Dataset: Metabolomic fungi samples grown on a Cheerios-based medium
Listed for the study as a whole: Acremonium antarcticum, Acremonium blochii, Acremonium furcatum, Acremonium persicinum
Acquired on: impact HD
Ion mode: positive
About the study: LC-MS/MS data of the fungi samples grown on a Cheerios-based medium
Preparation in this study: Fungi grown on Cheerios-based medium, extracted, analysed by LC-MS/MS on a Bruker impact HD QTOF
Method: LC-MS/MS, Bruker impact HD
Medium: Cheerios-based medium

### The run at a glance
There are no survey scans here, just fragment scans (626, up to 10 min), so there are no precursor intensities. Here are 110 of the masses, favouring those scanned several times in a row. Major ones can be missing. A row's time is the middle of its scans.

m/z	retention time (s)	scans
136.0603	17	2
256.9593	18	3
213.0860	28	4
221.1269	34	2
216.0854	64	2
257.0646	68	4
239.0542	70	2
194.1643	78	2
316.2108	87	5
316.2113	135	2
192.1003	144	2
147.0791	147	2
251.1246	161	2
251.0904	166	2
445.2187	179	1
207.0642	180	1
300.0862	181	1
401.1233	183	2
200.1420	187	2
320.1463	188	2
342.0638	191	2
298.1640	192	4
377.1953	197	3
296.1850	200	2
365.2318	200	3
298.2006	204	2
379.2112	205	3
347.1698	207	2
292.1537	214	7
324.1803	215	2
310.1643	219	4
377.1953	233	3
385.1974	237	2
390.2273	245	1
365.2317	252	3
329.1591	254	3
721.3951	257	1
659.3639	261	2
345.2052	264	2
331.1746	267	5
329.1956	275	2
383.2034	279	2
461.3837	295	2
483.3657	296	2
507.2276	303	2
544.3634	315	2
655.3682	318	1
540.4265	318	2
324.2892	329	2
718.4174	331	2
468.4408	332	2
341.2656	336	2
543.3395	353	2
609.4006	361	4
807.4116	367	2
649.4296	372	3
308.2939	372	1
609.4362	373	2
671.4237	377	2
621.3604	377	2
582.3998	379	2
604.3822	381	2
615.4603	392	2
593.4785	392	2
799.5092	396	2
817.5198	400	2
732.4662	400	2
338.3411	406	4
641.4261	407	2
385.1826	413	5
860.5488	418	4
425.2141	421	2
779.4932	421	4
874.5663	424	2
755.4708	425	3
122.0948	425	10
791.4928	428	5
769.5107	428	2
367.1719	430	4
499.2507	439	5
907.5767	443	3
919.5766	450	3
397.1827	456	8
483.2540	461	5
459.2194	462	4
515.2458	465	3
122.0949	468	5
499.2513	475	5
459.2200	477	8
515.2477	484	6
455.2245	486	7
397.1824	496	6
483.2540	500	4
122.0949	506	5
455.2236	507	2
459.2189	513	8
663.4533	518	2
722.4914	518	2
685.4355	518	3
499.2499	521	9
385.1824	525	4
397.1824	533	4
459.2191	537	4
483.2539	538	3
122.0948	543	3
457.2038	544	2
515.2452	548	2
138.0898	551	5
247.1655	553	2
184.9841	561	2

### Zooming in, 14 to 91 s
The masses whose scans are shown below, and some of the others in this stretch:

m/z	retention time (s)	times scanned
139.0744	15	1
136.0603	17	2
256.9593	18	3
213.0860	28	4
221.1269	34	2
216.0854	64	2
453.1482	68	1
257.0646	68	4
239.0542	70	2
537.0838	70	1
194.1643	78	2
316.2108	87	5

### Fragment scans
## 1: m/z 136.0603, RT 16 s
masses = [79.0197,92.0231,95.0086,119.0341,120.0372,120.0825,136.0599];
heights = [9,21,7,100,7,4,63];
Fragments with one fitting formula: 119.0341 C5H3N4+, 92.0231 C4H2N3+.

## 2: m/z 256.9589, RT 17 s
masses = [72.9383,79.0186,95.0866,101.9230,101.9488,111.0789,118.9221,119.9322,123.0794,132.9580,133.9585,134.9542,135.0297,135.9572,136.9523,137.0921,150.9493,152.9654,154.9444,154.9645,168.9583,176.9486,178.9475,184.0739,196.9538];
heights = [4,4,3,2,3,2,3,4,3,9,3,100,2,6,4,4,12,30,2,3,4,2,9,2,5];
Reads as inorganic or metal-containing ion.

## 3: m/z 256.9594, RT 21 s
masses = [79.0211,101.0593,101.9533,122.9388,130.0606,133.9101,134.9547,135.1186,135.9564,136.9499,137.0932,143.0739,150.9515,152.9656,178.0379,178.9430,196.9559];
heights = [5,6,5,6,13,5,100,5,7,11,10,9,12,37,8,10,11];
Reads as inorganic or metal-containing ion.

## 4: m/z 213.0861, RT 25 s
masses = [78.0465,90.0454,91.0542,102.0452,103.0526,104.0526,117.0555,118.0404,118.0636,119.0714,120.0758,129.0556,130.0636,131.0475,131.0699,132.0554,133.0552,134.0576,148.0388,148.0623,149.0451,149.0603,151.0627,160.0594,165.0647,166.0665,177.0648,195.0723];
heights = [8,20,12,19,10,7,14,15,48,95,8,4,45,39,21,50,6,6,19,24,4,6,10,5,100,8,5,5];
Level 3: C9H12N2O4 | [M+H]+ | NC(CO)C(O)c1ccc([N+](=O)[O-])cc1 or isomer.
Annotated peaks: 177.0648 = C9H9N2O2+ (loss of 2 H2O); 165.0647 = C8H9N2O2+ (loss of CH4O2); 160.0594 = C6H10NO4+ (loss of C3H3N); 148.0623 = C8H8N2O+•; 148.0388 = C8H6NO2+; 131.0699 = C6H11O3+ (loss of C3H2N2O); 119.0714 = C8H9N+•; 118.0636 = C8H8N+ (loss of CH5NO4); 118.0404 = C8H6O+•; 117.0555 = C8H7N+•

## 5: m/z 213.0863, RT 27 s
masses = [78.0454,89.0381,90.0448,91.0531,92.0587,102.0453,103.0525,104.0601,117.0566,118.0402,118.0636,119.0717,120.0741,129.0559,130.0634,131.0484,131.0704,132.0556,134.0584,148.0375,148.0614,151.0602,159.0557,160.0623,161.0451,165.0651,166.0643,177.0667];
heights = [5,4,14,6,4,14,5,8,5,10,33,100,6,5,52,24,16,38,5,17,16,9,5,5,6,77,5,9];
Likely NC(CO)C(O)c1ccc([N+](=O)[O-])cc1 (C9H12N2O4, [M+H]+).
Possible structures for C9H12N2O4 [M+H]+ (probability): 0.77 NC(CO)C(O)c1ccc([N+](=O)[O-])cc1; 0.23 other
Annotated peaks: 165.0651 = C8H9N2O2+ (loss of CH4O2); 148.0614 = C8H8N2O+•; 148.0375 = C8H6NO2+; 119.0717 = C8H9N+•; 118.0636 = C8H8N+ (loss of CH5NO4); 103.0525 = C8H7+; 102.0453 = C8H6+•; 91.0531 = C7H7+ benzyl/tropylium; 90.0448 = C7H6+•

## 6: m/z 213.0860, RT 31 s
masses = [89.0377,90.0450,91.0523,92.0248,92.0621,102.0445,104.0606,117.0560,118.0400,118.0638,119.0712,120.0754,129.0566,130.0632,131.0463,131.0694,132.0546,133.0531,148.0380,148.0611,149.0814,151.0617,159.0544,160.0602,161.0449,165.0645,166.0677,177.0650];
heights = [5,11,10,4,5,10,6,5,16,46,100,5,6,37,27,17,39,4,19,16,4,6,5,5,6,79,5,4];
C9H12N2O4, [M+H]+: NC(CO)C(O)c1ccc([N+](=O)[O-])cc1 or an isomer (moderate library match).
Annotated peaks: 177.0650 = C9H9N2O2+ (loss of 2 H2O); 165.0645 = C8H9N2O2+ (loss of CH4O2); 159.0544 = C9H7N2O+ (loss of 3 H2O); 148.0611 = C8H8N2O+•; 148.0380 = C8H6NO2+; 119.0712 = C8H9N+•; 118.0638 = C8H8N+ (loss of CH5NO4); 118.0400 = C8H6O+•

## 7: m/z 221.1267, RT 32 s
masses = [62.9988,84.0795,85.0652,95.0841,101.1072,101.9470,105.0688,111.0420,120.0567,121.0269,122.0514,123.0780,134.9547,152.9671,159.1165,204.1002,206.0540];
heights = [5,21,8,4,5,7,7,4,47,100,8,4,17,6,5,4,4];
Fragments with one fitting formula: 105.0688 C8H9+, 84.0795 C5H10N+. Commonly read as 84.0795 (lysine or pipecolate immonium), though other structures fit.

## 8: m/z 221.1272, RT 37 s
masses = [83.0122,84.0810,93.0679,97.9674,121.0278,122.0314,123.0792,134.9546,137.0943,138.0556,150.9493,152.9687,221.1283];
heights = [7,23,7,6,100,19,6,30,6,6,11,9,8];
Fragments with one fitting formula: 83.0122 C4H3O2+. Candidate ion formulas, none certain: C12H17N2O2+, score 0.13.

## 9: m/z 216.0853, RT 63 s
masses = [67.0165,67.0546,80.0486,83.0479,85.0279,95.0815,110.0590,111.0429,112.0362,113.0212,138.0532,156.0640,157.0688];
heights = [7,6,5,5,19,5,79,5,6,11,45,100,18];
Neutral losses: C2H4O2 to 156.0640. Fragments with one fitting formula: 156.0640 C7H10NO3+, 110.0590 C6H8NO+, 85.0279 C4H5O2+. Candidate ion formulas, none certain: C9H14NO5+, score 0.37. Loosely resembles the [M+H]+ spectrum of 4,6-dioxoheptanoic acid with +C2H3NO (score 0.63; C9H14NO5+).

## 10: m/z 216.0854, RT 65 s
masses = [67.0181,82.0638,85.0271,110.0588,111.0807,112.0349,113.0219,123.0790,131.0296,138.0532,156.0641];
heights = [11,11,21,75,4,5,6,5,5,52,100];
Neutral losses: C2H4O2 to 156.0641. Fragments with one fitting formula: 156.0641 C7H10NO3+, 113.0219 C5H5O3+, 110.0588 C6H8NO+, 85.0271 C4H5O2+, 82.0638 C5H8N+. Candidate ion formulas, none certain: C9H14NO5+, score 0.44.

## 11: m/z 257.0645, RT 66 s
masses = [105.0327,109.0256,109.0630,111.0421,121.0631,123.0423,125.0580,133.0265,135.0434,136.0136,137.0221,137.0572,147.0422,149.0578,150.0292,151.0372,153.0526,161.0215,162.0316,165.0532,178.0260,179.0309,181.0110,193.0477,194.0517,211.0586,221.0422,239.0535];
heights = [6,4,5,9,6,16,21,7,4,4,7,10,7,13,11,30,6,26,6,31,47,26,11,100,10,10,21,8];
Likely formula C11H12O7 ([M+H]+, ion C11H13O7+).
Annotated peaks: 239.0535 = C11H11O6+ (loss of H2O); 221.0422 = C11H9O5+ (loss of 2 H2O); 211.0586 = C10H11O5+ (loss of CH2O2); 193.0477 = C10H9O4+ (loss of CH2O2 + H2O); 181.0110 = C8H5O5+ (loss of C3H8O2); 165.0532 = C9H9O3+ (loss of C2H4O4); 161.0215 = C9H5O3+; 153.0526 = C8H9O3+; 151.0372 = C8H7O3+; 150.0292 = C8H6O3+•; 149.0578 = C9H9O2+; 147.0422 = C9H7O2+; 137.0221 = C7H5O3+; 135.0434 = C8H7O2+; 133.0265 = C8H5O2+; 125.0580 = C7H9O2+; 121.0631 = C8H9O+; 111.0421 = C6H7O2+; 109.0630 = C7H9O+; 105.0327 = C7H5O+

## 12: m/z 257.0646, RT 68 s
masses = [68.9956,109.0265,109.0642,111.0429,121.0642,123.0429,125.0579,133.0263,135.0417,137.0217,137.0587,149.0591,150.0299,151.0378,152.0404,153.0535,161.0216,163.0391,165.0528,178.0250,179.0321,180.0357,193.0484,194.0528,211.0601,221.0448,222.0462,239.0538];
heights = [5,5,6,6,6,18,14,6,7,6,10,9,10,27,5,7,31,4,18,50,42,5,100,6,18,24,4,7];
Likely formula C11H12O7 ([M+H]+, ion C11H13O7+).
Annotated peaks: 239.0538 = C11H11O6+ (loss of H2O); 193.0484 = C10H9O4+ (loss of CH2O2 + H2O); 179.0321 = C9H7O4+ (loss of C2H6O3); 178.0250 = C9H6O4+•; 165.0528 = C9H9O3+ (loss of C2H4O4); 161.0216 = C9H5O3+; 153.0535 = C8H9O3+; 151.0378 = C8H7O3+; 149.0591 = C9H9O2+; 137.0587 = C8H9O2+; 137.0217 = C7H5O3+; 133.0263 = C8H5O2+; 125.0579 = C7H9O2+; 121.0642 = C8H9O+; 111.0429 = C6H7O2+; 109.0642 = C7H9O+; 109.0265 = C6H5O2+; 68.9956 = C3HO2+

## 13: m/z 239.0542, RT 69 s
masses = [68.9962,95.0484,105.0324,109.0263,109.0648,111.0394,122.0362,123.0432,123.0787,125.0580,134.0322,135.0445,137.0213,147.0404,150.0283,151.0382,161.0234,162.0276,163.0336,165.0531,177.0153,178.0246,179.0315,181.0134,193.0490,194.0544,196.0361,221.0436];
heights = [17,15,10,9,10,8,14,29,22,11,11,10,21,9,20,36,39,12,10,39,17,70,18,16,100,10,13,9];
Appears at about the same time as scan 11, and the two masses fit one molecule, C11H12O7, as [M+H]+ there and [M+H-H2O]+ here. That would make the ion C11H11O6+.
Annotated peaks: 179.0315 = C9H7O4+ (loss of C2H4O2); 178.0246 = C9H6O4+•; 165.0531 = C9H9O3+ (loss of C2H2O3); 151.0382 = C8H7O3+ (loss of C3H4O3); 137.0213 = C7H5O3+; 125.0580 = C7H9O2+; 105.0324 = C7H5O+; 95.0484 = C6H7O+; 68.9962 = C3HO2+

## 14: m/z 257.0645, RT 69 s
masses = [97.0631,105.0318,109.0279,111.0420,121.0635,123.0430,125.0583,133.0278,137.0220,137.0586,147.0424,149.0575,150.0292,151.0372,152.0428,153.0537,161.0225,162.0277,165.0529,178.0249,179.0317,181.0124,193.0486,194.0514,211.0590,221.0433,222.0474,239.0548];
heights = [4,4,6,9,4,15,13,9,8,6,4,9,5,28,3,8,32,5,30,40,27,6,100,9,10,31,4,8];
Likely formula C11H12O7 ([M+H]+, ion C11H13O7+).
Annotated peaks: 221.0433 = C11H9O5+ (loss of 2 H2O); 211.0590 = C10H11O5+ (loss of CH2O2); 193.0486 = C10H9O4+ (loss of CH2O2 + H2O); 181.0124 = C8H5O5+ (loss of C3H8O2); 179.0317 = C9H7O4+ (loss of C2H6O3); 178.0249 = C9H6O4+•; 165.0529 = C9H9O3+ (loss of C2H4O4); 161.0225 = C9H5O3+; 153.0537 = C8H9O3+; 151.0372 = C8H7O3+; 149.0575 = C9H9O2+; 137.0586 = C8H9O2+; 137.0220 = C7H5O3+; 133.0278 = C8H5O2+; 125.0583 = C7H9O2+; 121.0635 = C8H9O+; 111.0420 = C6H7O2+; 109.0279 = C6H5O2+; 97.0631 = C6H9O+

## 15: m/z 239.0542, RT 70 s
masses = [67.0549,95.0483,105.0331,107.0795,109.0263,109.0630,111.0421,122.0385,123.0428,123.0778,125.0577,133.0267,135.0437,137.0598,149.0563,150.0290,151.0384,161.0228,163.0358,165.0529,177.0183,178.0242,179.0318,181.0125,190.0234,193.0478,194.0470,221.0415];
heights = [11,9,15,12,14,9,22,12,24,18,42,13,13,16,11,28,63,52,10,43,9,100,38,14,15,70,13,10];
Comes out with scan 11, and the two masses fit one molecule, C11H12O7, as [M+H]+ there and [M+H-H2O]+ here. The ion is then C11H11O6+.
Annotated peaks: 221.0415 = C11H9O5+ (loss of H2O); 193.0478 = C10H9O4+ (loss of CH2O2); 190.0234 = C10H6O4+•; 179.0318 = C9H7O4+ (loss of C2H4O2); 178.0242 = C9H6O4+•; 165.0529 = C9H9O3+ (loss of C2H2O3); 151.0384 = C8H7O3+ (loss of C3H4O3); 150.0290 = C8H6O3+•; 135.0437 = C8H7O2+; 133.0267 = C8H5O2+; 125.0577 = C7H9O2+; 111.0421 = C6H7O2+; 109.0630 = C7H9O+; 105.0331 = C7H5O+; 95.0483 = C6H7O+

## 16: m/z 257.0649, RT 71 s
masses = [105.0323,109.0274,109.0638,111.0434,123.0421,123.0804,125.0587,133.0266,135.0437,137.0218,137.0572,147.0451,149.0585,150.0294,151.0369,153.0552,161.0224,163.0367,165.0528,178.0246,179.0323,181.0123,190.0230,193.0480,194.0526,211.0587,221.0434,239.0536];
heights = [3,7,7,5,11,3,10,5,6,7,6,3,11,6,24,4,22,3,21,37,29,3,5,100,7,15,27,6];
Likely formula C11H12O7 ([M+H]+, ion C11H13O7+).
Annotated peaks: 239.0536 = C11H11O6+ (loss of H2O); 211.0587 = C10H11O5+ (loss of CH2O2); 193.0480 = C10H9O4+ (loss of CH2O2 + H2O); 179.0323 = C9H7O4+ (loss of C2H6O3); 178.0246 = C9H6O4+•; 165.0528 = C9H9O3+ (loss of C2H4O4); 161.0224 = C9H5O3+; 151.0369 = C8H7O3+; 149.0585 = C9H9O2+; 137.0218 = C7H5O3+; 135.0437 = C8H7O2+; 133.0266 = C8H5O2+; 125.0587 = C7H9O2+; 111.0434 = C6H7O2+; 109.0638 = C7H9O+; 109.0274 = C6H5O2+

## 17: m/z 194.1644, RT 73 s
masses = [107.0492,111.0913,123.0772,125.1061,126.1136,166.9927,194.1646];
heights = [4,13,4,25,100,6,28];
Composition C11H20N3+; not identified further.
Annotated peaks: 194.1646 = C11H20N3+ precursor; 125.1061 = C7H13N2+ (loss of C4H7N); 111.0913 = C6H11N2+ (loss of C5H9N)

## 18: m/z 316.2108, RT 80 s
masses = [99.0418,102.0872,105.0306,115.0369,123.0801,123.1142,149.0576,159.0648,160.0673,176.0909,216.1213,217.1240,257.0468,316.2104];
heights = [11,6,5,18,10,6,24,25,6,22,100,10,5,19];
Tentatively COC(=O)CCC(=O)OCCN1C(C)(C)CC(O)CC1(C)C (C16H29NO5, [M+H]+). This scan alone may not settle the call.
Possible structures for C16H29NO5 [M+H]+ (probability): 0.67 COC(=O)CCC(=O)OCCN1C(C)(C)CC(O)CC1(C)C; 0.03 C=C(CC(=O)OC)OOCCN1C(C)(C)CC(O)CC1(C)C; 0.30 other
Annotated peaks: 316.2104 = C16H30NO5+ precursor; 216.1213 = C10H18NO4+; 176.0909 = C7H14NO4+; 149.0576 = C9H9O2+; 115.0369 = C5H7O3+

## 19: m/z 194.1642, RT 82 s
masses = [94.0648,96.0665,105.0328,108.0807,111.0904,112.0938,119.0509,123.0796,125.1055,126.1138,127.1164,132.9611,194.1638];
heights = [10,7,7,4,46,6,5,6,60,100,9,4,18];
Composition C11H20N3+; not identified further.
Annotated peaks: 194.1638 = C11H20N3+ precursor; 125.1055 = C7H13N2+ (loss of C4H7N); 111.0904 = C6H11N2+ (loss of C5H9N); 108.0807 = C7H10N+ (loss of C4H10N2); 94.0648 = C6H8N+

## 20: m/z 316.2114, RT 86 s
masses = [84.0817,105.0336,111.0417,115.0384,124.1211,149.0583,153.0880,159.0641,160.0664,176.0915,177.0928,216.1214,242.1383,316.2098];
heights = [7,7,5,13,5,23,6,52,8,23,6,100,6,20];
Tentatively COC(=O)CCC(=O)OCCN1C(C)(C)CC(O)CC1(C)C (C16H29NO5, [M+H]+).
Possible structures for C16H29NO5 [M+H]+ (probability): 0.51 COC(=O)CCC(=O)OCCN1C(C)(C)CC(O)CC1(C)C; 0.06 C=C(CC(=O)OC)OOCCN1C(C)(C)CC(O)CC1(C)C; 0.03 COC(=O)CCC(=O)OCCN1C(C)(C)CCC(O)C1(C)C; 0.40 other
Annotated peaks: 316.2098 = C16H30NO5+ precursor; 216.1214 = C10H18NO4+; 159.0641 = C7H11O4+; 149.0583 = C9H9O2+; 115.0384 = C5H7O3+

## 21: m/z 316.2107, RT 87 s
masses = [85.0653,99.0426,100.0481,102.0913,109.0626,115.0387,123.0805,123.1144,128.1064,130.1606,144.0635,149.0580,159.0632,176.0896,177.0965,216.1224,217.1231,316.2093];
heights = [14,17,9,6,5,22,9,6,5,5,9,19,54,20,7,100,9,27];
Composition C16H30NO5+; not identified further. Likely class: Fatty Acyls. This scan alone may not settle the call.
Annotated peaks: 316.2093 = C16H30NO5+ precursor; 176.0896 = C7H14NO4+; 159.0632 = C7H11O4+; 149.0580 = C9H9O2+; 144.0635 = C6H10NO3+; 128.1064 = C7H14NO+; 115.0387 = C5H7O3+; 102.0913 = C5H12NO+; 99.0426 = C5H7O2+

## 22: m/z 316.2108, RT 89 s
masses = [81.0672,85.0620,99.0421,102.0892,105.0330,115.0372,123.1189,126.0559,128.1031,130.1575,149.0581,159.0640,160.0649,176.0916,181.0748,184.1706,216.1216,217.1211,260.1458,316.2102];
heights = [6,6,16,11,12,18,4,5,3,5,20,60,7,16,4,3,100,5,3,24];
Tentatively COC(=O)CCC(=O)OCCN1C(C)(C)CC(O)CC1(C)C (C16H29NO5, [M+H]+).
Possible structures for C16H29NO5 [M+H]+ (probability): 0.53 COC(=O)CCC(=O)OCCN1C(C)(C)CC(O)CC1(C)C; 0.06 C=C(CC(=O)OC)OOCCN1C(C)(C)CC(O)CC1(C)C; 0.03 COC(=O)CCC(=O)OCCN1C(C)(C)CCC(O)C1(C)C; 0.38 other
Annotated peaks: 316.2102 = C16H30NO5+ precursor; 217.1211 = C14H17O2+; 216.1216 = C10H18NO4+; 159.0640 = C7H11O4+; 149.0581 = C9H9O2+; 130.1575 = C8H20N+; 115.0372 = C5H7O3+; 105.0330 = C7H5O+; 99.0421 = C5H7O2+

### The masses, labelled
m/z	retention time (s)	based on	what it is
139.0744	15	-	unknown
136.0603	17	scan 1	unknown
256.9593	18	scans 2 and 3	probably an inorganic or metal-containing ion
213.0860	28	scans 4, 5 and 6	likely NC(CO)C(O)c1ccc([N+](=O)[O-])cc1, C9H12N2O4 [M+H]+
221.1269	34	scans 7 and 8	unknown
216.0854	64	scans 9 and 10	unknown
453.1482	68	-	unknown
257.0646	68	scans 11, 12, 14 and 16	probably C11H12O7 [M+H]+
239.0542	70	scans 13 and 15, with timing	probably [M+H-H2O]+ of the molecule that gives 257.0646 (C11H12O7)
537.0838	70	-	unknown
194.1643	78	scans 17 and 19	C11H20N3+
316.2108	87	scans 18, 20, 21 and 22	tentatively COC(=O)CCC(=O)OCCN1C(C)(C)CC(O)CC1(C)C, C16H29NO5 [M+H]+, usually a lab contaminant

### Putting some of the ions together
- At 68 s, 2 masses probably come from one molecule, C11H12O7: 257.0646 [M+H]+ and 239.0542 [M+H-H2O]+.